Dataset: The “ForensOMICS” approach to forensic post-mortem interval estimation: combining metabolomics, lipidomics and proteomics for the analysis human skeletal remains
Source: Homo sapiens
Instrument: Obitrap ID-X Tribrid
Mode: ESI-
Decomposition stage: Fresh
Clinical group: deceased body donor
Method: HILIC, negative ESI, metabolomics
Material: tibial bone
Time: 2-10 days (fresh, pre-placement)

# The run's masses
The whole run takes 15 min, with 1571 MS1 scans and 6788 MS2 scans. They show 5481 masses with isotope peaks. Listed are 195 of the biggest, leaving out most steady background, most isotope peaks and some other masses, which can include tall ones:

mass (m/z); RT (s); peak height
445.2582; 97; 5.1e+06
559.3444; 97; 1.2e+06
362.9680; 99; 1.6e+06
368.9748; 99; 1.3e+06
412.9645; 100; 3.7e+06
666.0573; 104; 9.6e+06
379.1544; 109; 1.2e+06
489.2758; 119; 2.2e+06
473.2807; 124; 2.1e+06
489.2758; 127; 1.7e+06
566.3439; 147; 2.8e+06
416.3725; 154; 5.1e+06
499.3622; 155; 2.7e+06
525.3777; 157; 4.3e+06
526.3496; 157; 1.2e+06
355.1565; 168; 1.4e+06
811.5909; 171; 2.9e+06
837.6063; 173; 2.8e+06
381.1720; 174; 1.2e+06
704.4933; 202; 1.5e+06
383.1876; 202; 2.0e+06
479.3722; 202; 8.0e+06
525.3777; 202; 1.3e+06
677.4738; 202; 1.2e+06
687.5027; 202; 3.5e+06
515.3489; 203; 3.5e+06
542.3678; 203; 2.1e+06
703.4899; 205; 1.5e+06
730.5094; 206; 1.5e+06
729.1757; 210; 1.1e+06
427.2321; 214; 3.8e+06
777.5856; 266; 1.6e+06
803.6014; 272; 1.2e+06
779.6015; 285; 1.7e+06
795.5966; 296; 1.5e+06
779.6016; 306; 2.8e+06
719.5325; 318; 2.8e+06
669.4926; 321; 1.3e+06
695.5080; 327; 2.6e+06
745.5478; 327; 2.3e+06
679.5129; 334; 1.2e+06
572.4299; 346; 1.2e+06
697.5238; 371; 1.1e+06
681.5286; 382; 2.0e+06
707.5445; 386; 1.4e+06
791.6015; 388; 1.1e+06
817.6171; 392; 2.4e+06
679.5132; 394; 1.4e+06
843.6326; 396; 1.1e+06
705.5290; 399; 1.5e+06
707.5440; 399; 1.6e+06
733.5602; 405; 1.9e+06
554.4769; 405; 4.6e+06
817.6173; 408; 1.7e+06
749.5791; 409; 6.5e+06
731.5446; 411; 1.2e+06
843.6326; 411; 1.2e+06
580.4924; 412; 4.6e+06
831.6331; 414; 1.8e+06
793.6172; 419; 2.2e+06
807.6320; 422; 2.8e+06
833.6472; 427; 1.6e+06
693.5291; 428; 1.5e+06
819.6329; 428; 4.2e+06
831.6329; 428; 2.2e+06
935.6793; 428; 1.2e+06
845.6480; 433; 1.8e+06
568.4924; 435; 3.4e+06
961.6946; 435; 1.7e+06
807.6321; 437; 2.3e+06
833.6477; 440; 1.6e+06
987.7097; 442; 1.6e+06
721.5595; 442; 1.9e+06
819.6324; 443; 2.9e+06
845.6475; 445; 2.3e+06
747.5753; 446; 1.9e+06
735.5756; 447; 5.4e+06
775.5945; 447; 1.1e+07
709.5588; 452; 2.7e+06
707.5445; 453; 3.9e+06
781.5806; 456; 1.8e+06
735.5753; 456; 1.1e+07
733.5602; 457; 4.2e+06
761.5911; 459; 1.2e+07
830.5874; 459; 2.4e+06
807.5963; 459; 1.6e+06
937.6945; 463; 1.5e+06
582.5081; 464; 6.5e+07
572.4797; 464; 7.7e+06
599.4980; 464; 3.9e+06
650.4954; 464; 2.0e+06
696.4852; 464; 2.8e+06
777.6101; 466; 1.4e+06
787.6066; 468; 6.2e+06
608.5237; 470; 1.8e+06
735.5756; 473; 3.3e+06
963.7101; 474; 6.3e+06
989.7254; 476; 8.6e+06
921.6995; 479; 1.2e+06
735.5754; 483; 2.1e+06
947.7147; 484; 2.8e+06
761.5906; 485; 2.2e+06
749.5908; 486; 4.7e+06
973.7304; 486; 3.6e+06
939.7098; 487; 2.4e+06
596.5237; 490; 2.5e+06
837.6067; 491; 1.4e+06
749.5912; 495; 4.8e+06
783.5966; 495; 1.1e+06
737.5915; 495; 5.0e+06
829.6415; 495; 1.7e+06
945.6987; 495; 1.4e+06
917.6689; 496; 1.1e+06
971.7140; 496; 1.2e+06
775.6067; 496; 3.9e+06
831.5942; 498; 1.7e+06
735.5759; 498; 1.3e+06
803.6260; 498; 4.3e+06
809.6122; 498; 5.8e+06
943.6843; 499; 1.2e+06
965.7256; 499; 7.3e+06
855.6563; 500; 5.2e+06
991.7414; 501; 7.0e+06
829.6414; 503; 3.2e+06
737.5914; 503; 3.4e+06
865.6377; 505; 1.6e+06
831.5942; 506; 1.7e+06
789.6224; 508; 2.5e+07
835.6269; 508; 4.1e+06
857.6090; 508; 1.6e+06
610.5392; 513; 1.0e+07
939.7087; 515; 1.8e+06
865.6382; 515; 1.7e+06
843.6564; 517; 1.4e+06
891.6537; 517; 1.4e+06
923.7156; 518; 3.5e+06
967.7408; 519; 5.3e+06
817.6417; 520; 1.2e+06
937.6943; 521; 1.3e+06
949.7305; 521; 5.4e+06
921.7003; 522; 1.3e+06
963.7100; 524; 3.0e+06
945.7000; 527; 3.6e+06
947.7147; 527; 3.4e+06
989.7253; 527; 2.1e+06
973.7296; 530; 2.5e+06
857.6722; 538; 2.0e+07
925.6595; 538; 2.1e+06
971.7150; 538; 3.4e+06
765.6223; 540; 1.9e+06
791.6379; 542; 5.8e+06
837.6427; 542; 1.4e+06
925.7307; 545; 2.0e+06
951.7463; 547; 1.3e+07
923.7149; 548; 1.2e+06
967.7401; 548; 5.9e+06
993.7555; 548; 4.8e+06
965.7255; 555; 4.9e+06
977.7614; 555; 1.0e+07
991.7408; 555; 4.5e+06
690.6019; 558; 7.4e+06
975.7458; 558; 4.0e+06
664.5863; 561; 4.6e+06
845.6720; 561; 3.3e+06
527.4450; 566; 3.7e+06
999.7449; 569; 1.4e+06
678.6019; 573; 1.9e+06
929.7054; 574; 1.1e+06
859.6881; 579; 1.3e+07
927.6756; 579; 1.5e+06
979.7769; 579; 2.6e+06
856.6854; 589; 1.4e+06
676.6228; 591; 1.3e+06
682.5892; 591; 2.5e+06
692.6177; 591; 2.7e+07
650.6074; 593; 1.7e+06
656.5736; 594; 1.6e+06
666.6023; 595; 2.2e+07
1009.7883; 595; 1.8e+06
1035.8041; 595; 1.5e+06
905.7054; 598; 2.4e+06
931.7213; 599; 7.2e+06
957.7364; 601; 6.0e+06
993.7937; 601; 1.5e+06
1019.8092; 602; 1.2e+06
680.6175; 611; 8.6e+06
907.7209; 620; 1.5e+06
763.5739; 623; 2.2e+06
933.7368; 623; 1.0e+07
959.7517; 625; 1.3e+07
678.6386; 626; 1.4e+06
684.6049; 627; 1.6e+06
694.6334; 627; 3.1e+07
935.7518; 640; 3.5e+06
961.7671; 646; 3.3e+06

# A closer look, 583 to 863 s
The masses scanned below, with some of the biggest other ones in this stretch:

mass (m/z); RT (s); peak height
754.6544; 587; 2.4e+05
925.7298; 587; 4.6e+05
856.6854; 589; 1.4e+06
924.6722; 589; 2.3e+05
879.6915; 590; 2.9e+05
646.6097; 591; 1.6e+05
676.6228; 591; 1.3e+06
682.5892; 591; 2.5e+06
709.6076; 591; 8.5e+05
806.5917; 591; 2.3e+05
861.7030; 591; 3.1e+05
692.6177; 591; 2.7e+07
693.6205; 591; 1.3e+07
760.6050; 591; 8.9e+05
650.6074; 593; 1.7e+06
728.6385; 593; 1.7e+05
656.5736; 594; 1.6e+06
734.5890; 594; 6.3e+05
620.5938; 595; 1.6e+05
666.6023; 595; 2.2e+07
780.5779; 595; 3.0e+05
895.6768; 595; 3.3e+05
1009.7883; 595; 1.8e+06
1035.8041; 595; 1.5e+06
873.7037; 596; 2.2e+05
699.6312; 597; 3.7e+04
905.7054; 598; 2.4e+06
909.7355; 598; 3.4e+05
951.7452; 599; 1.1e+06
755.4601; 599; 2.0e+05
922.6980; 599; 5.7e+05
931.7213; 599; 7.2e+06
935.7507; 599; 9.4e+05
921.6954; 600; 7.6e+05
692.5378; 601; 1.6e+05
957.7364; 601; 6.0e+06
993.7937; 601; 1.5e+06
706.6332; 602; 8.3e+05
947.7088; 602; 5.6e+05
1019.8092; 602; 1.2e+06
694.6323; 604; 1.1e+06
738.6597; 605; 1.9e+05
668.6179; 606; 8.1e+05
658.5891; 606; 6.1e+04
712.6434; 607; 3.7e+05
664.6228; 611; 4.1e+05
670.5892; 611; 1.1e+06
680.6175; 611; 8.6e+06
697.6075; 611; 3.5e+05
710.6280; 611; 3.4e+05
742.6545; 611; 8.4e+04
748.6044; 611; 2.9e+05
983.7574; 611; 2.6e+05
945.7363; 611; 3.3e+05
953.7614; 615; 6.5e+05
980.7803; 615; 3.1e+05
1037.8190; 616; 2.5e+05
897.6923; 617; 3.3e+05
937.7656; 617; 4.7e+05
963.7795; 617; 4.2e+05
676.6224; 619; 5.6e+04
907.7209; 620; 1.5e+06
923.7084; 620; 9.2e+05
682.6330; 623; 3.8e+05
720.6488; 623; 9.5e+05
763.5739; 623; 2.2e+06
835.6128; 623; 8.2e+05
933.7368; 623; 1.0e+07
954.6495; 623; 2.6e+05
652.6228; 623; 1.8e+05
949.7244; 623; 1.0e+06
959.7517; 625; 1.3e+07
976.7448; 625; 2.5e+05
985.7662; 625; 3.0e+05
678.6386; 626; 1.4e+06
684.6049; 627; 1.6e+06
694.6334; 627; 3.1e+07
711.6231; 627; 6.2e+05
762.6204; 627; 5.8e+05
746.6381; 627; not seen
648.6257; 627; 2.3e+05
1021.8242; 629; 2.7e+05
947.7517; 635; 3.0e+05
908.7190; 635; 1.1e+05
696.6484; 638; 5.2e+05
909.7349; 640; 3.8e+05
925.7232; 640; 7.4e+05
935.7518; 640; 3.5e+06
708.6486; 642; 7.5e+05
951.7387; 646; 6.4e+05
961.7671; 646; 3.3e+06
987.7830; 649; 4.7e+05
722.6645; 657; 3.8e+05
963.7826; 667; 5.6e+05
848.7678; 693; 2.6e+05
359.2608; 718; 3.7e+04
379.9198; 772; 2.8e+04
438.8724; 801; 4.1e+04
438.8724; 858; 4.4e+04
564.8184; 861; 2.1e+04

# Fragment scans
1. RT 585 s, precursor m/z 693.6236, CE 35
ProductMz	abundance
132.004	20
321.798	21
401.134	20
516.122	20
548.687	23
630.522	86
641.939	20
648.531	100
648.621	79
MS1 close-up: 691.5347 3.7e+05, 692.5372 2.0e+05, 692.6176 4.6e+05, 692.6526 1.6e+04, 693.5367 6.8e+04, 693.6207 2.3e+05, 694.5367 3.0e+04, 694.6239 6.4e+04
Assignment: Composition C43H82NO5-; not identified further. The selected precursor is its M+1 isotope peak.

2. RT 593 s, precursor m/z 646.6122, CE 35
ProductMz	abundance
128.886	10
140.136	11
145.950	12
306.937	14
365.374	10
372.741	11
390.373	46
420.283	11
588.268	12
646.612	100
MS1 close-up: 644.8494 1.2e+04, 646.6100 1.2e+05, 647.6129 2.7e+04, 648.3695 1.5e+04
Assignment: A weak lead: Cer 42:2;O2, C42H81NO3, [M-H]-.

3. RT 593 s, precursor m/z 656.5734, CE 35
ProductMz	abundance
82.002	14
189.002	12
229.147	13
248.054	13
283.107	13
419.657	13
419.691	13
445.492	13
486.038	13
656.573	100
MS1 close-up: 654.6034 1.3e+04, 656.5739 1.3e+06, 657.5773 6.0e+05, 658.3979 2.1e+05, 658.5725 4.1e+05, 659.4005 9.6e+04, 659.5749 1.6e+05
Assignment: Tentative composition C40H79ClNO3-. Another ion of the same compound would help confirm this.

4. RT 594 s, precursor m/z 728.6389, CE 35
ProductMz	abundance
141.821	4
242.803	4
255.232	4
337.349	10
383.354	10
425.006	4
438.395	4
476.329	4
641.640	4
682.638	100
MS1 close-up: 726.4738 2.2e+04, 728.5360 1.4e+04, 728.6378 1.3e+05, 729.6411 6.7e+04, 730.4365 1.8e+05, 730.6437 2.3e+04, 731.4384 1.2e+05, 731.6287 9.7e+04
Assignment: Ion C43H86NO7-, likely [M+HCOO]- of C42H85NO5; structure open.
Peaks:
- 255.232 C16H31O2-
- 337.349 C23H45O-
- 438.395 C27H52NO3-
- 641.640 C41H85O4- loss of C2HNO3
- 682.638 C42H84NO5- loss of CH2O2

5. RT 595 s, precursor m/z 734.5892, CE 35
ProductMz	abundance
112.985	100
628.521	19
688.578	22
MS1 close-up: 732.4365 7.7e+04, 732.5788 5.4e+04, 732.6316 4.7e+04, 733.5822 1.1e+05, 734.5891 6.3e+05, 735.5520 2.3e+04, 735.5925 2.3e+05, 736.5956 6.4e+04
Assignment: Comes out with scan 3, and together they fit one molecule, C40H79NO3, as [M+Cl]- there and [M+CF3COO]- here. Without that clue: Tentative composition C42H81NNaO7-. Another ion of the same compound would help confirm this.
Peaks:
- 112.985 C2H2NaO4-
- 628.521 C38H71NNaO4-
- 688.578 C41H79NNaO5- loss of CH2O2

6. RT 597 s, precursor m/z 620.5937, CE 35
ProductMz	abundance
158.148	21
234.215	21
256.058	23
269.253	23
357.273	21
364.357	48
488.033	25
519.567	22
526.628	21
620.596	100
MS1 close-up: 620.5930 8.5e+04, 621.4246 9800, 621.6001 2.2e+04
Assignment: Composition C40H78NO3-; not identified further. This scan alone may not settle the call. Much of the strong signal is not assigned to this ion.

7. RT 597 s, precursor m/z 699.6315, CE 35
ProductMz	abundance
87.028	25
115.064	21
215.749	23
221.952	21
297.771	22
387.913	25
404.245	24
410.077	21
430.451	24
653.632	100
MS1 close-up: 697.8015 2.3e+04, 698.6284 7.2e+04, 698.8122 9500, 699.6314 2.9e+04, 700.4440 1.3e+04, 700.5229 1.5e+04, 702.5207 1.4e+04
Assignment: Tentative composition C42H84NO6-. The selected precursor is its M+1 isotope peak.

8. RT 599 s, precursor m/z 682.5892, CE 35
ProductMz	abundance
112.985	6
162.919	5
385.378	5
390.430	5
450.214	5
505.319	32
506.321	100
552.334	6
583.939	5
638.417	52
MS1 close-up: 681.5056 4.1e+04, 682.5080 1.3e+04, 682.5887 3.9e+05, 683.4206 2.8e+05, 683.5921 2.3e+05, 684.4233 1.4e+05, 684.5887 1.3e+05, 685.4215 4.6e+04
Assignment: Tentative composition C42H81ClNO3-. Another ion of the same compound would help confirm this. Much of the strong signal is not assigned to this ion.

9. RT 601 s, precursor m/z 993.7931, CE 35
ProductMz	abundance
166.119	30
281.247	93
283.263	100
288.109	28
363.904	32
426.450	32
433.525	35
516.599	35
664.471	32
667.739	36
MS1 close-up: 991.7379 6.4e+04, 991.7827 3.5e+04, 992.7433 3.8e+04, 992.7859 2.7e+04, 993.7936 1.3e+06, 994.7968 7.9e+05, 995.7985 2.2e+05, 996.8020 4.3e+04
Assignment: Tentative composition C66H105O6-. This scan alone may not settle the call.

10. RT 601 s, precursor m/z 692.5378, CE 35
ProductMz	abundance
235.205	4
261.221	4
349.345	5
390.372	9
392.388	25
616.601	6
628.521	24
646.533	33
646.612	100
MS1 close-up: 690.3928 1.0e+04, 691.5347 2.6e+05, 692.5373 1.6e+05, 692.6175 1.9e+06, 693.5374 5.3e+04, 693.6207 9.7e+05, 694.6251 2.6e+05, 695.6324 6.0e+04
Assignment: Likely inorganic or metal-containing ion. This scan alone may not settle the call. The spectrum may be mixed.

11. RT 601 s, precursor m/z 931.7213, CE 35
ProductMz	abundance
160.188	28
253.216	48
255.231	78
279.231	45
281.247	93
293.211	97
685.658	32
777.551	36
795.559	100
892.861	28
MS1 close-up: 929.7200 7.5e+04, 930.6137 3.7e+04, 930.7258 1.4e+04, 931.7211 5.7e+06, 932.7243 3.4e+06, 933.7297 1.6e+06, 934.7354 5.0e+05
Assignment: Tentative composition C56H99O10-.
Peaks:
- 253.216 C16H29O2-
- 255.231 C16H31O2-
- 279.231 C18H31O2-
- 281.247 C18H33O2-
- 293.211 C18H29O3-
- 685.658 C50H85-
- 777.551 C45H77O10-

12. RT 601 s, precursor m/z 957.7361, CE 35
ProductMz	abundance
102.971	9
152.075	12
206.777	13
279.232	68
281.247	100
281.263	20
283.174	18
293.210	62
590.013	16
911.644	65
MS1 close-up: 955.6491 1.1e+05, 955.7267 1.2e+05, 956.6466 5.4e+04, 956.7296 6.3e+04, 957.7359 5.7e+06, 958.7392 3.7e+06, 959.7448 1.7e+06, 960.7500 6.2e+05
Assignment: Tentative composition C65H97O5-. Another ion of the same compound would help confirm this.
Peaks:
- 279.232 C18H31O2-
- 281.247 C18H33O2-
- 293.210 C18H29O3-

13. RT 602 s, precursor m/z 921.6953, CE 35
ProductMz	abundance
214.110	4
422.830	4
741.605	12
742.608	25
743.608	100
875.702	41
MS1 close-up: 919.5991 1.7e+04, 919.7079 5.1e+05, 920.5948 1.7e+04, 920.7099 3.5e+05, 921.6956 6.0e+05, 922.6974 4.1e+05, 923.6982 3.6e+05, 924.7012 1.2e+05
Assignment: Tentative composition C61H93O6-.
Peaks:
- 741.605 C47H81O6-
- 743.608 C54H79O-

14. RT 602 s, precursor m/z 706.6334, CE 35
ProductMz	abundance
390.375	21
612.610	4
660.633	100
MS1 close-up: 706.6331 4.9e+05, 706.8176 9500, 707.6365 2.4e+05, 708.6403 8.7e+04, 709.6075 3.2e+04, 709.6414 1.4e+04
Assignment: A weak lead: Cer 43:2;O2, C43H83NO3, [M+HCOO]-.
Peaks:
- 390.375 C26H48NO-
- 612.610 C42H78NO- loss of C2H6O4
- 660.633 C43H82NO3- loss of CH2O2

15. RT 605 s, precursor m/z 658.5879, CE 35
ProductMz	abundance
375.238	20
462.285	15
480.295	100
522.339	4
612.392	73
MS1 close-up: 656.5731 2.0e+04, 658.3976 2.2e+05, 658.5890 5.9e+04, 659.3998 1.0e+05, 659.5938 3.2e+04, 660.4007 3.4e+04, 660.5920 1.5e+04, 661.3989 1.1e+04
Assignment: Tentative composition C40H81ClNO3-. Another ion of the same compound would help confirm this. Much of the strong signal is not assigned to this ion. The spectrum may be mixed.

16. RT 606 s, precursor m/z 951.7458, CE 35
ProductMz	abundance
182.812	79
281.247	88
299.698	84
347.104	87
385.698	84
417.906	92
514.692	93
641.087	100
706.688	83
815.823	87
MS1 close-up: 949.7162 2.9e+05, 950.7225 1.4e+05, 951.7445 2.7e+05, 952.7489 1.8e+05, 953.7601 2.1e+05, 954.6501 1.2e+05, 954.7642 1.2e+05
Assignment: Tentative composition C63H99O6-. This scan alone may not settle the call. Much of the strong signal is not assigned to this ion.

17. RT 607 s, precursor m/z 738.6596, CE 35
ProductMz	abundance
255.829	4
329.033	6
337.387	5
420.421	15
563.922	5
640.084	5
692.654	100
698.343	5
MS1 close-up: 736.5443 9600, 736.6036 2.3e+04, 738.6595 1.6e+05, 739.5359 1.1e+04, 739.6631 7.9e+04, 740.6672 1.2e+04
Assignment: Tentative composition C45H88NO6-. Class: Sphingolipids.
Peaks:
- 420.421 C28H54NO-
- 692.654 C44H86NO4- loss of CH2O2

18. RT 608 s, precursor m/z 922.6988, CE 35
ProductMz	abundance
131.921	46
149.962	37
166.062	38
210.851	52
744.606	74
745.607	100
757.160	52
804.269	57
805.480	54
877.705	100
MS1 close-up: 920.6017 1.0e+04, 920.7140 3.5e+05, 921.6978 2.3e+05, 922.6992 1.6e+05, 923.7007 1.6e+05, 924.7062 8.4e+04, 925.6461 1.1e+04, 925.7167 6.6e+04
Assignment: Tentative composition C61H93O6-. The selected precursor is its M+1 isotope peak.

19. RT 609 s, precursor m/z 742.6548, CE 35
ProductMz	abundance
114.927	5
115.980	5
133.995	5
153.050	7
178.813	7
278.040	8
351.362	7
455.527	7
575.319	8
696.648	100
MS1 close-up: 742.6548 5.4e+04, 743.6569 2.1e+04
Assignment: Tentative composition C44H88NO7-. Class: Sphingolipids.
Peaks:
- 351.362 C24H47O-
- 696.648 C43H86NO5- loss of CH2O2

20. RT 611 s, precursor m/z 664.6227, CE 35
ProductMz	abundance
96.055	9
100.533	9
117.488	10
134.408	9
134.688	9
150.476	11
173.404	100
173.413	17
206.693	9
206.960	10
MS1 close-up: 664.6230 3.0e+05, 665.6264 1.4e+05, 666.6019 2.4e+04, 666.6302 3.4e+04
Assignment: Composition C42H82NO4-; not identified further. Another ion of the same compound would help confirm this. Much of the strong signal is not assigned to this ion.

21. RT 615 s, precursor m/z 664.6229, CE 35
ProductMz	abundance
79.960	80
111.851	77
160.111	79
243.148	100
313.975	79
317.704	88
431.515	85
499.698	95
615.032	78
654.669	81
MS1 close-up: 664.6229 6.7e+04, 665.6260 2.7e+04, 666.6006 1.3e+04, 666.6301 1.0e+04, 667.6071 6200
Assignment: Likely inorganic or metal-containing ion.

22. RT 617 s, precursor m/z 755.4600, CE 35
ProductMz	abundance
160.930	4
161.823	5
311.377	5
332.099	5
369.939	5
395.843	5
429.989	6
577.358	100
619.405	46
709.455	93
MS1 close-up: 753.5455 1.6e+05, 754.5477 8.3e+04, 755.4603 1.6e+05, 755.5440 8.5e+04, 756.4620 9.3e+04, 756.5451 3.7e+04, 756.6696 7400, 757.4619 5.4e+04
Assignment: Ranked ion formulas (unconfirmed): C37H73O11P2-, score 0.39; C46H63N2O7-, score 0.10. Precursor loses CH2O2 to 709.455.

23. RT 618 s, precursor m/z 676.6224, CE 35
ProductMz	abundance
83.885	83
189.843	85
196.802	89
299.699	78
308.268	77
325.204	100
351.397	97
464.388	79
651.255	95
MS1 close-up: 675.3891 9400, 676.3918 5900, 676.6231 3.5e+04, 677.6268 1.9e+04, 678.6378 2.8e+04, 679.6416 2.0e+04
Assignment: Tentative composition C43H82NO4-. Another ion of the same compound would help confirm this. Much of the strong signal is not assigned to this ion.

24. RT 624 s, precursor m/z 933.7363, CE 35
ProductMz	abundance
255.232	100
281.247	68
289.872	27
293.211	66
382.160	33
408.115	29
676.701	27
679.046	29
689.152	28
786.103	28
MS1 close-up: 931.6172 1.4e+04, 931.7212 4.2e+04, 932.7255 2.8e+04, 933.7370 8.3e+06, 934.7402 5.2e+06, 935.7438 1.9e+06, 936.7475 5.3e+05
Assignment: Tentative composition C56H101O10-. This scan alone may not settle the call.

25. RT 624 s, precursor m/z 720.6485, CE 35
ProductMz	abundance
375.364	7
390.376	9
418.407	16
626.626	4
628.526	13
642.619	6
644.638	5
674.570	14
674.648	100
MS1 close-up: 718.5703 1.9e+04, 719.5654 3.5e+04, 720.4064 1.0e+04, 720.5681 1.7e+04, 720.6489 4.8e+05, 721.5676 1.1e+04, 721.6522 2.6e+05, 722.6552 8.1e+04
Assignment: A weak lead: Cer 44:2;O2, C44H85NO3, [M+HCOO]-.
Peaks:
- 375.364 C26H47O-
- 390.376 C26H48NO-
- 418.407 C28H52NO-
- 626.626 C43H80NO- loss of C2H6O4
- 642.619 C43H80NO2- loss of C2H6O3
- 644.638 C43H82NO2- loss of C2H4O3
- 674.648 C44H84NO3- loss of CH2O2

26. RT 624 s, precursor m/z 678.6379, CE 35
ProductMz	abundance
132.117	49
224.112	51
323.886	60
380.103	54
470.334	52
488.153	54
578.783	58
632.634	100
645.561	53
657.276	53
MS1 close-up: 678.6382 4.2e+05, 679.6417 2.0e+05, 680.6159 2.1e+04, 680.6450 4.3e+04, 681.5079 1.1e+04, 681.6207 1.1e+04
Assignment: Tentative composition C43H84NO4-. Much of the strong signal is not assigned to this ion.

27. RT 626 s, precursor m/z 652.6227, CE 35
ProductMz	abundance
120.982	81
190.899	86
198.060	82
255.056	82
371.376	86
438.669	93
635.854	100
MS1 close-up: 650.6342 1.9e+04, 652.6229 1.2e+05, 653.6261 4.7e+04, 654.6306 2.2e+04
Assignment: Tentative composition C41H82NO4-. Another ion of the same compound would help confirm this. Much of the strong signal is not assigned to this ion.

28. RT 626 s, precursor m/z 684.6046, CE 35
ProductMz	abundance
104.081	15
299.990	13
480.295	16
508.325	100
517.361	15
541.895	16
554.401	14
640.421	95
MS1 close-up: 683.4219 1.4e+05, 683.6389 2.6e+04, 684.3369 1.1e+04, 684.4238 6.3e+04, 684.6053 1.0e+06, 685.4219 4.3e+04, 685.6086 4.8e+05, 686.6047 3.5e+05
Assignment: Tentative composition C42H83ClNO3-. Another ion of the same compound would help confirm this. Much of the strong signal is not assigned to this ion.

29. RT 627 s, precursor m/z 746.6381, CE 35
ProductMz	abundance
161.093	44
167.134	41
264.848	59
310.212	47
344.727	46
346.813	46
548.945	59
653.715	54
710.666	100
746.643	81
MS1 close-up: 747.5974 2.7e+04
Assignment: Composition C44H89ClNO5-; not identified further. This scan alone may not settle the call. Much of the strong signal is not assigned to this ion.

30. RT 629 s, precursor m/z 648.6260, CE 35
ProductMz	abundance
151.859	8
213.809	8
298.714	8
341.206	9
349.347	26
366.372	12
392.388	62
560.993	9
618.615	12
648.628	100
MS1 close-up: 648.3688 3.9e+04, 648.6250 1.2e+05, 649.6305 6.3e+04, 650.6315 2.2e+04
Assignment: Appears at about the same time as scan 28, and together they fit one molecule, C42H83NO3, as [M+Cl]- there and [M-H]- here. Likely the lipid Cer 42:1;O2 (C42H83NO3, [M-H]-).
Peaks:
- 349.347 C24H45O-
- 366.372 C24H48NO-
- 392.388 C26H50NO-
- 618.615 C41H80NO2- loss of CH2O
- 648.628 C42H82NO3- precursor

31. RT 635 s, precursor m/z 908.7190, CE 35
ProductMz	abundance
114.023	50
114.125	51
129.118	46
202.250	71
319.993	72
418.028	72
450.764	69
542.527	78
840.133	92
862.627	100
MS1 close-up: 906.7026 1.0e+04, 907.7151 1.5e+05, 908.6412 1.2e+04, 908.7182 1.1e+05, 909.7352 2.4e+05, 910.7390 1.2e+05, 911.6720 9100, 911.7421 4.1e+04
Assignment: Tentative composition C51H99NNaO10-. Another ion of the same compound would help confirm this. Much of the strong signal is not assigned to this ion.

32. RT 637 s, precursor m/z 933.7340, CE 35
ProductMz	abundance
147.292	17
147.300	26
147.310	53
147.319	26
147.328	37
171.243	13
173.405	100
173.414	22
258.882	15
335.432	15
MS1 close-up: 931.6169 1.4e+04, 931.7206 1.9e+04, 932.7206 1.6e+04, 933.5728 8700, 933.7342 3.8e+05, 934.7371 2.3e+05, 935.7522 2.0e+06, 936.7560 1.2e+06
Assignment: Tentative composition C56H101O10-. This scan alone may not settle the call. Much of the strong signal is not assigned to this ion.

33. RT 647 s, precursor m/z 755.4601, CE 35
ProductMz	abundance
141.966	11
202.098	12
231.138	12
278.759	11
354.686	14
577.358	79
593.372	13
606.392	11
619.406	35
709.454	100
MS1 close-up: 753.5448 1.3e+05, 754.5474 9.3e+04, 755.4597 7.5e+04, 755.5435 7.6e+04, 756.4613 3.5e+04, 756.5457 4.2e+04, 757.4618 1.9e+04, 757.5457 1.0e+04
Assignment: Ranked ion formulas (unconfirmed): C46H63N2O7-, score 0.11; C39H68N2O10P-, score 0.10. Precursor loses CH2O2 to 709.454. The spectrum may be mixed.

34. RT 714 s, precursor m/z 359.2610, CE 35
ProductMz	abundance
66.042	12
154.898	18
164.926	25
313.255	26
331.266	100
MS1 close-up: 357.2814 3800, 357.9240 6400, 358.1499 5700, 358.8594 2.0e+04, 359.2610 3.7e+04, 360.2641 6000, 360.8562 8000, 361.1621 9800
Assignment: Ranked ion formulas (unconfirmed): C23H35O3-, score 0.36. Precursor loses CO to 331.266, CH2O2 to 313.255.

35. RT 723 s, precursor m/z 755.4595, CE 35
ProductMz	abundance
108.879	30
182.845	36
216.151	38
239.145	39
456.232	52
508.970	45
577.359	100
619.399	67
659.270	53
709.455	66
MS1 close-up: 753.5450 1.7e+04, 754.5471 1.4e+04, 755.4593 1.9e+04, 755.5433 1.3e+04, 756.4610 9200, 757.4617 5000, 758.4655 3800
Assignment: Ranked ion formulas (unconfirmed): C40H67O13-, score 0.44. Precursor loses CH2O2 to 709.455.

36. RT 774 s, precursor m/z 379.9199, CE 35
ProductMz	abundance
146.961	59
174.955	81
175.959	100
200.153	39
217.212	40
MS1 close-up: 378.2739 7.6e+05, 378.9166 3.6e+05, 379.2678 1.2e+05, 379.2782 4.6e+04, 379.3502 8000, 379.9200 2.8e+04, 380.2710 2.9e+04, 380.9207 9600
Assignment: Likely inorganic or metal-containing ion. The spectrum may be mixed.

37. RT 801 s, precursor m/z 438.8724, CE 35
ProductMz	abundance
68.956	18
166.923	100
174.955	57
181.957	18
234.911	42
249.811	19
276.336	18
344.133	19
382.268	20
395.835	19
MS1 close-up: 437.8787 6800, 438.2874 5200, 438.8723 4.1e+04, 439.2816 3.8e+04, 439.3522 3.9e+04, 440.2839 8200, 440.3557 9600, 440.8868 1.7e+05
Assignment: Likely inorganic or metal-containing ion. The spectrum may be mixed.

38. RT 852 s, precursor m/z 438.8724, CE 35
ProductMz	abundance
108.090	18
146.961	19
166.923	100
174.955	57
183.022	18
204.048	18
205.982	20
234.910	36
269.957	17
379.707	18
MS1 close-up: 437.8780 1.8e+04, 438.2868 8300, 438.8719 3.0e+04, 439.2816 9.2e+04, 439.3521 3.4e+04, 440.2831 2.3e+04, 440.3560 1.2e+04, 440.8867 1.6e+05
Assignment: Likely inorganic or metal-containing ion. The spectrum may be mixed.

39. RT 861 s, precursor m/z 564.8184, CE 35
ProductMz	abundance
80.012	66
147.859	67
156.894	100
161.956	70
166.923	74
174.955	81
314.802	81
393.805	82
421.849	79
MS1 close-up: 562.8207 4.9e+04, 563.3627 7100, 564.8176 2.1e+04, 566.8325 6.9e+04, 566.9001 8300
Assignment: Likely inorganic or metal-containing ion.

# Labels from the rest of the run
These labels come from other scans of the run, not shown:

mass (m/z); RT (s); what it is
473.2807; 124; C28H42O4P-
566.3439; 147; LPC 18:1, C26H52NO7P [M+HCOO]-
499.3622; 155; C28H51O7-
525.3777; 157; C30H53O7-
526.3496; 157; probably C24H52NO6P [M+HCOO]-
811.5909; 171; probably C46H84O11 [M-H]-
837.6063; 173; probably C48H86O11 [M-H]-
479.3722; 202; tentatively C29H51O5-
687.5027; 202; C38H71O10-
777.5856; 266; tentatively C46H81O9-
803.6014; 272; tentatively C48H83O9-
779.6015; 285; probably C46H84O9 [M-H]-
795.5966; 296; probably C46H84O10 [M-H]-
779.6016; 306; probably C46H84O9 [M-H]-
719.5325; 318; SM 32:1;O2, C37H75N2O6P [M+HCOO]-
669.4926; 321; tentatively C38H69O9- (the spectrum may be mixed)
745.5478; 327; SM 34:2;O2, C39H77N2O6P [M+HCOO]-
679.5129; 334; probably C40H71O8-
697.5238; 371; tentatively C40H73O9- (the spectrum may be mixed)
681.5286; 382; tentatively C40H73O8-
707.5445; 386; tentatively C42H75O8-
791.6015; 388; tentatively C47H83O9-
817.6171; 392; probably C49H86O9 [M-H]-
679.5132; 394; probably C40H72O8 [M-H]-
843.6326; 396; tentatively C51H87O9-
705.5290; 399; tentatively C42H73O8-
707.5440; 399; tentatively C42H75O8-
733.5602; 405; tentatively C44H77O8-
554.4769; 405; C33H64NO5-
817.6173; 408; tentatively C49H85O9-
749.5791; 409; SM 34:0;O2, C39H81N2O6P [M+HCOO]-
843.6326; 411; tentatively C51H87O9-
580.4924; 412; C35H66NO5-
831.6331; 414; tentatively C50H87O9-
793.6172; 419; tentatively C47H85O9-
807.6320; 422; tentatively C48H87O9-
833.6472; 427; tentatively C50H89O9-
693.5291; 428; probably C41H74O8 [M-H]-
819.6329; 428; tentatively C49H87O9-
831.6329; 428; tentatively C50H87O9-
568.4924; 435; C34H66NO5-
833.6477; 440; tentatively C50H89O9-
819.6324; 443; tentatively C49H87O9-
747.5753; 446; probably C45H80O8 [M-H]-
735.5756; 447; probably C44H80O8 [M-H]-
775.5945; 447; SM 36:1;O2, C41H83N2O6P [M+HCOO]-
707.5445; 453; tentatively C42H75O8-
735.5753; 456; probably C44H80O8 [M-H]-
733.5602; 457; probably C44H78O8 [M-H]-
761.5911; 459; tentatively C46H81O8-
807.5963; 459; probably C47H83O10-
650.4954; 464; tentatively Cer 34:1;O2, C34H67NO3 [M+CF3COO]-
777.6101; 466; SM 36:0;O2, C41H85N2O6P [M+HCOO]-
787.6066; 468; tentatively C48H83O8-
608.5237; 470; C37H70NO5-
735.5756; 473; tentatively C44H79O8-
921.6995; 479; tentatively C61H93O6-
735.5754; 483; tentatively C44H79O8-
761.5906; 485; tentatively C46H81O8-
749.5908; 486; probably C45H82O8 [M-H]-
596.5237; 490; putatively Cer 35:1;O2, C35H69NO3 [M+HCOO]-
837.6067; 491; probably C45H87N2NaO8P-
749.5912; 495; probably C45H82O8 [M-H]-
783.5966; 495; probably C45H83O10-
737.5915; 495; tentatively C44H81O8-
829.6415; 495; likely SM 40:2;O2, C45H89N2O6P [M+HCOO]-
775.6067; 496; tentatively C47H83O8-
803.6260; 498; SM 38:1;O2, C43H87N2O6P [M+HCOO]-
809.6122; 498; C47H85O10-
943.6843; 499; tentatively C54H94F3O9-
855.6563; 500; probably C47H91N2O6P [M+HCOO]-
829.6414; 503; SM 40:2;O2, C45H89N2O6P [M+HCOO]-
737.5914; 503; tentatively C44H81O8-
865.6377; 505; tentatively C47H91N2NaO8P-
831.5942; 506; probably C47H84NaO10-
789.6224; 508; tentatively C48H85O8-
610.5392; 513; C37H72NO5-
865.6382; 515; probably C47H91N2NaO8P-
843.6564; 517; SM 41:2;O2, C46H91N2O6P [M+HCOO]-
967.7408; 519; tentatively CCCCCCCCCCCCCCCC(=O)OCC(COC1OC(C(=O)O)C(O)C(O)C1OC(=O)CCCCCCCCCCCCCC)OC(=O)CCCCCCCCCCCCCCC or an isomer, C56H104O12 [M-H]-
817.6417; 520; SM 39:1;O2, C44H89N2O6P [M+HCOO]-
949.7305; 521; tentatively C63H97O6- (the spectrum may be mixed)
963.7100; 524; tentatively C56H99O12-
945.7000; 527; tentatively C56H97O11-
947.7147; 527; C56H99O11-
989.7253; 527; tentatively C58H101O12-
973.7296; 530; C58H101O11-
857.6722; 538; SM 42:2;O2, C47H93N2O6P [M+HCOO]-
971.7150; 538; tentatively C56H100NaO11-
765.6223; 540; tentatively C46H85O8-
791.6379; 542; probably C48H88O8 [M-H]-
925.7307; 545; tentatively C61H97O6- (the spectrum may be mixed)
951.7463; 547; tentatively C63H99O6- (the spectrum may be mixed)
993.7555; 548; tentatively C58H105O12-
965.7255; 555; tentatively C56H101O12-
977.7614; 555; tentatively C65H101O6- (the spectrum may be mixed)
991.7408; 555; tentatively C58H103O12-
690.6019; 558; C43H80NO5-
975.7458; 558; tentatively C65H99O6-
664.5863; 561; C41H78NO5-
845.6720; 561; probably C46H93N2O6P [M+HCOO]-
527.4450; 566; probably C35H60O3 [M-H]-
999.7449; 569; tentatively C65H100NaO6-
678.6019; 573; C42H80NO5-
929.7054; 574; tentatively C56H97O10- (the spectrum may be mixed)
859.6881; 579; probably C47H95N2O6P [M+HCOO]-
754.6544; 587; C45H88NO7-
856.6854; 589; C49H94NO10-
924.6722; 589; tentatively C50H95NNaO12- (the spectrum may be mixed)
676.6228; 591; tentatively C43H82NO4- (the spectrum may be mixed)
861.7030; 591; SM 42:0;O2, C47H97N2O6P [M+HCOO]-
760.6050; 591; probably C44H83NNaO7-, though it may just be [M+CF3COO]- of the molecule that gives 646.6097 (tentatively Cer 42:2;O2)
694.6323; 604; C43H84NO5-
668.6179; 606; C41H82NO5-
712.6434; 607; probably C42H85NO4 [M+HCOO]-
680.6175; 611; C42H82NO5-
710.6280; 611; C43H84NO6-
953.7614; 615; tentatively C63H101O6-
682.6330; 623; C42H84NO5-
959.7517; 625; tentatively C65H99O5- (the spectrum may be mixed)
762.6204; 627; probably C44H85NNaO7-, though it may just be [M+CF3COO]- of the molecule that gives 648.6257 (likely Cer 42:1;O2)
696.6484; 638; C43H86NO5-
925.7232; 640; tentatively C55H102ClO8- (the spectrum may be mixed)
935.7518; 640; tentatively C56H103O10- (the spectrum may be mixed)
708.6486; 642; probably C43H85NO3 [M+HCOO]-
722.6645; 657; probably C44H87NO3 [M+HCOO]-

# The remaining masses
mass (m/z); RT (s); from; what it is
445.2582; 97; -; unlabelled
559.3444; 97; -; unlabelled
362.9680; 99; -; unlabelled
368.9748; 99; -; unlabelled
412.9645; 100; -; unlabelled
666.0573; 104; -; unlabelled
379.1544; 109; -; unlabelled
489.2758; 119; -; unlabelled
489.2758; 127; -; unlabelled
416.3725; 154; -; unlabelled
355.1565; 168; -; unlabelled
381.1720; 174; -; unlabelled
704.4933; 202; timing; probably [M+NO3]- of the molecule that gives 687.5027 (C37H70O8)
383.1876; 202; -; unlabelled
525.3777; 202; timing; probably [M+HCOO]- of the molecule that gives 479.3722 (tentatively C29H52O5)
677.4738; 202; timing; probably [M+Cl]- of the molecule that gives 687.5027 (C37H70O8)
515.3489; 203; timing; probably [M+Cl]- of the molecule that gives 479.3722 (tentatively C29H52O5)
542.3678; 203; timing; probably [M+NO3]- of the molecule that gives 479.3722 (tentatively C29H52O5)
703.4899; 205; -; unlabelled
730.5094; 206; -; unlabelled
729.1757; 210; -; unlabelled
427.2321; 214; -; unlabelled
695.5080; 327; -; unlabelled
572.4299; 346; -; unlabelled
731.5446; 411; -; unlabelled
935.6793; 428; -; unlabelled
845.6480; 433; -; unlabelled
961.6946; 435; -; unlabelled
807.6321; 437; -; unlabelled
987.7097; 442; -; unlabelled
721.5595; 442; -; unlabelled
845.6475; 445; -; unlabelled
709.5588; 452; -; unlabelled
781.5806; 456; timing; probably [M+HCOO]- of the molecule that gives 735.5753 (C44H80O8)
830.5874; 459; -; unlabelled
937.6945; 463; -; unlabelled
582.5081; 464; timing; probably [M+HCOO]- of the molecule that gives 650.4954 (tentatively Cer 34:1;O2)
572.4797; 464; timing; probably [M+Cl]- of the molecule that gives 650.4954 (tentatively Cer 34:1;O2)
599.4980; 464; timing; probably [M+NO3]- of the molecule that gives 650.4954 (tentatively Cer 34:1;O2)
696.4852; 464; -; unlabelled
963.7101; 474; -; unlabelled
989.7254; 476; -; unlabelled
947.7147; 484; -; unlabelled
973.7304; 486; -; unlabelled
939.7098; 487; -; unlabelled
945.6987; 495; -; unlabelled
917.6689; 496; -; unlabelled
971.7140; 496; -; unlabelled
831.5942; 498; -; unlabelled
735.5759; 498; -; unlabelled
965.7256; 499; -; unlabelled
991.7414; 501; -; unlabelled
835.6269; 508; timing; probably [M+HCOO]- of the molecule that gives 789.6224 (tentatively C48H86O8)
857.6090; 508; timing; probably [M-H+HCOONa]- of the molecule that gives 789.6224 (tentatively C48H86O8)
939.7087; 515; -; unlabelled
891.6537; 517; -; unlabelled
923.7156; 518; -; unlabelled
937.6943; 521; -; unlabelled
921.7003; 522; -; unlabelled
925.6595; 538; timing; probably [M+HCOO+HCOONa]- of the molecule that gives 857.6722 (SM 42:2;O2)
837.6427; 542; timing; probably [M+HCOO]- of the molecule that gives 791.6379 (C48H88O8)
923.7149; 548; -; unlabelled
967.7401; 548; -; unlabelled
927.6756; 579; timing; probably [M+HCOO+HCOONa]- of the molecule that gives 859.6881 (C47H95N2O6P)
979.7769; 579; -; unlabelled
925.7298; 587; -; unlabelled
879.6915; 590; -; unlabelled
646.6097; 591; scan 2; tentatively Cer 42:2;O2, C42H81NO3 [M-H]-
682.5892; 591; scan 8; tentatively C42H81ClNO3- (the spectrum may be mixed)
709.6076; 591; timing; probably [M+NO3]- of the molecule that gives 646.6097 (tentatively Cer 42:2;O2)
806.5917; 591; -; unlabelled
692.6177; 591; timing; probably [M+HCOO]- of the molecule that gives 646.6097 (tentatively Cer 42:2;O2)
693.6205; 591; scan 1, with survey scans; probably an isotope peak of 692.6177
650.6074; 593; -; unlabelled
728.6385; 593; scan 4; probably C42H85NO5 [M+HCOO]-
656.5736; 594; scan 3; tentatively C40H79ClNO3-, which with 666.6023 fits [M+Cl]- of C40H79NO3
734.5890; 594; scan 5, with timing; tentatively C42H81NNaO7-, though it may just be [M+CF3COO]- of the molecule that gives 656.5736 (tentatively C40H79NO3)
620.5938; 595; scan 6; probably C40H78NO3- (the spectrum may be mixed)
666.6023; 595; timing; probably [M+HCOO]- of the molecule that gives 656.5736 (tentatively C40H79NO3)
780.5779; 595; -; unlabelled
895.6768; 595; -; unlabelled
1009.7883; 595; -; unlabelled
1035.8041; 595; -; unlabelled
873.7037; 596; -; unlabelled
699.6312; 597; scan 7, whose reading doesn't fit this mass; unlabelled
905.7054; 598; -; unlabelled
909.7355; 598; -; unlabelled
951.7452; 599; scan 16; tentatively C63H99O6- (the spectrum may be mixed)
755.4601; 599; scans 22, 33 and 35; unlabelled
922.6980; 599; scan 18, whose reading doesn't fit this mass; unlabelled
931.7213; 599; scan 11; tentatively C56H99O10-
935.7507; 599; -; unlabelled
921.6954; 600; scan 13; tentatively C61H93O6-
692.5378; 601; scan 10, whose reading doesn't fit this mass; unlabelled
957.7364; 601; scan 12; tentatively C65H97O5-
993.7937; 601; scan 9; tentatively C66H105O6-
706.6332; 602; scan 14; tentatively Cer 43:2;O2, C43H83NO3 [M+HCOO]-
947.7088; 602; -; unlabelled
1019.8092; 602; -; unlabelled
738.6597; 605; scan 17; tentatively C45H88NO6-
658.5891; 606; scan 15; tentatively C40H81ClNO3- (the spectrum may be mixed)
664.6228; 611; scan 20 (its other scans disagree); probably C42H82NO4- (the spectrum may be mixed)
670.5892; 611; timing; probably [M+Cl]- of the molecule that gives 680.6175 (C41H81NO3)
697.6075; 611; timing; probably [M+NO3]- of the molecule that gives 680.6175 (C41H81NO3)
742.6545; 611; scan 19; tentatively C44H88NO7-
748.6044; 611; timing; probably [M+HCOO+HCOONa]- of the molecule that gives 680.6175 (C41H81NO3)
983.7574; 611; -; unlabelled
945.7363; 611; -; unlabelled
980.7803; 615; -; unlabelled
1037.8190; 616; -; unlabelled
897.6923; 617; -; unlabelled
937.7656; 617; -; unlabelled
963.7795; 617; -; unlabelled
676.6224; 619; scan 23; tentatively C43H82NO4- (the spectrum may be mixed)
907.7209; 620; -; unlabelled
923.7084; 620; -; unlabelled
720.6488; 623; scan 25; tentatively Cer 44:2;O2, C44H85NO3 [M+HCOO]-
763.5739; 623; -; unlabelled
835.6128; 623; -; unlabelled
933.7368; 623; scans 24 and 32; tentatively C56H101O10-
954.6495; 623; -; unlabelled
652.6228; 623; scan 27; tentatively C41H82NO4- (the spectrum may be mixed)
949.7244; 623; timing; probably [M+Cl]- of the molecule that gives 959.7517 (tentatively C64H98O3)
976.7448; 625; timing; probably [M+NO3]- of the molecule that gives 959.7517 (tentatively C64H98O3)
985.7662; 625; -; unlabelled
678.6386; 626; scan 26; tentatively C43H84NO4- (the spectrum may be mixed)
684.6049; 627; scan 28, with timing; probably [M+Cl]- of the molecule that gives 648.6257 (likely Cer 42:1;O2)
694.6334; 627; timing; probably [M+HCOO]- of the molecule that gives 648.6257 (likely Cer 42:1;O2)
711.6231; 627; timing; probably [M+NO3]- of the molecule that gives 648.6257 (likely Cer 42:1;O2)
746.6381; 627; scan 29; probably C44H89ClNO5- (the spectrum may be mixed) (not in the survey scan, so doubtful)
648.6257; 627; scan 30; likely Cer 42:1;O2, C42H83NO3 [M-H]-
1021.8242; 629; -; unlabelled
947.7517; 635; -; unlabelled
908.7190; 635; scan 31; tentatively C51H99NNaO10- (the spectrum may be mixed)
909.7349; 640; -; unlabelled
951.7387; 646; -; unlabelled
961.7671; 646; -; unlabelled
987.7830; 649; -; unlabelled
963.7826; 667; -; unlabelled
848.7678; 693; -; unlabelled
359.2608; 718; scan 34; unlabelled
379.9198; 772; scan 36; probably an inorganic or metal-containing ion
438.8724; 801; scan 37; probably an inorganic or metal-containing ion
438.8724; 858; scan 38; probably an inorganic or metal-containing ion
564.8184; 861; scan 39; probably an inorganic or metal-containing ion

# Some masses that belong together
- At 202 s, 4 masses probably come from one molecule, C29H52O5: 479.3722 [M-H]-, 525.3777 [M+HCOO]-, 515.3489 [M+Cl]- and 542.3678 [M+NO3]-.
- At 202 s, 3 masses probably come from one molecule, C37H70O8: 687.5027 [M+HCOO]-, 677.4738 [M+Cl]- and 704.4933 [M+NO3]-.
- At 456 s, 2 masses probably come from one molecule, C44H80O8: 735.5753 [M-H]- and 781.5806 [M+HCOO]-.
- At 464 s, 4 masses probably come from one molecule, tentatively Cer 34:1;O2 (C34H67NO3): 650.4954 [M+CF3COO]-, 582.5081 [M+HCOO]-, 572.4797 [M+Cl]- and 599.4980 [M+NO3]-.
- At 508 s, 3 masses probably come from one molecule, C48H86O8: 789.6224 [M-H]-, 835.6269 [M+HCOO]- and 857.6090 [M-H+HCOONa]-.
- At 538 s, 2 masses probably come from one molecule, SM 42:2;O2 (C47H93N2O6P): 857.6722 [M+HCOO]- and 925.6595 [M+HCOO+HCOONa]-.
- At 542 s, 2 masses probably come from one molecule, C48H88O8: 791.6379 [M-H]- and 837.6427 [M+HCOO]-.
- At 579 s, 2 masses probably come from one molecule, C47H95N2O6P: 859.6881 [M+HCOO]- and 927.6756 [M+HCOO+HCOONa]-.
- At 591 s, 3 masses probably come from one molecule, tentatively Cer 42:2;O2 (C42H81NO3): 646.6097 [M-H]-, 692.6177 [M+HCOO]- and 709.6076 [M+NO3]-.
- At 594 s, 2 masses probably come from one molecule, C40H79NO3: 656.5736 [M+Cl]- and 666.6023 [M+HCOO]-.
- At 611 s, 4 masses probably come from one molecule, C41H81NO3: 680.6175 [M+HCOO]-, 670.5892 [M+Cl]-, 697.6075 [M+NO3]- and 748.6044 [M+HCOO+HCOONa]-.
- At 625 s, 3 masses probably come from one molecule, C64H98O3: 959.7517 [M+HCOO]-, 949.7244 [M+Cl]- and 976.7448 [M+NO3]-.
- At 627 s, 4 masses probably come from one molecule, likely Cer 42:1;O2 (C42H83NO3): 648.6257 [M-H]-, 694.6334 [M+HCOO]-, 684.6049 [M+Cl]- and 711.6231 [M+NO3]-.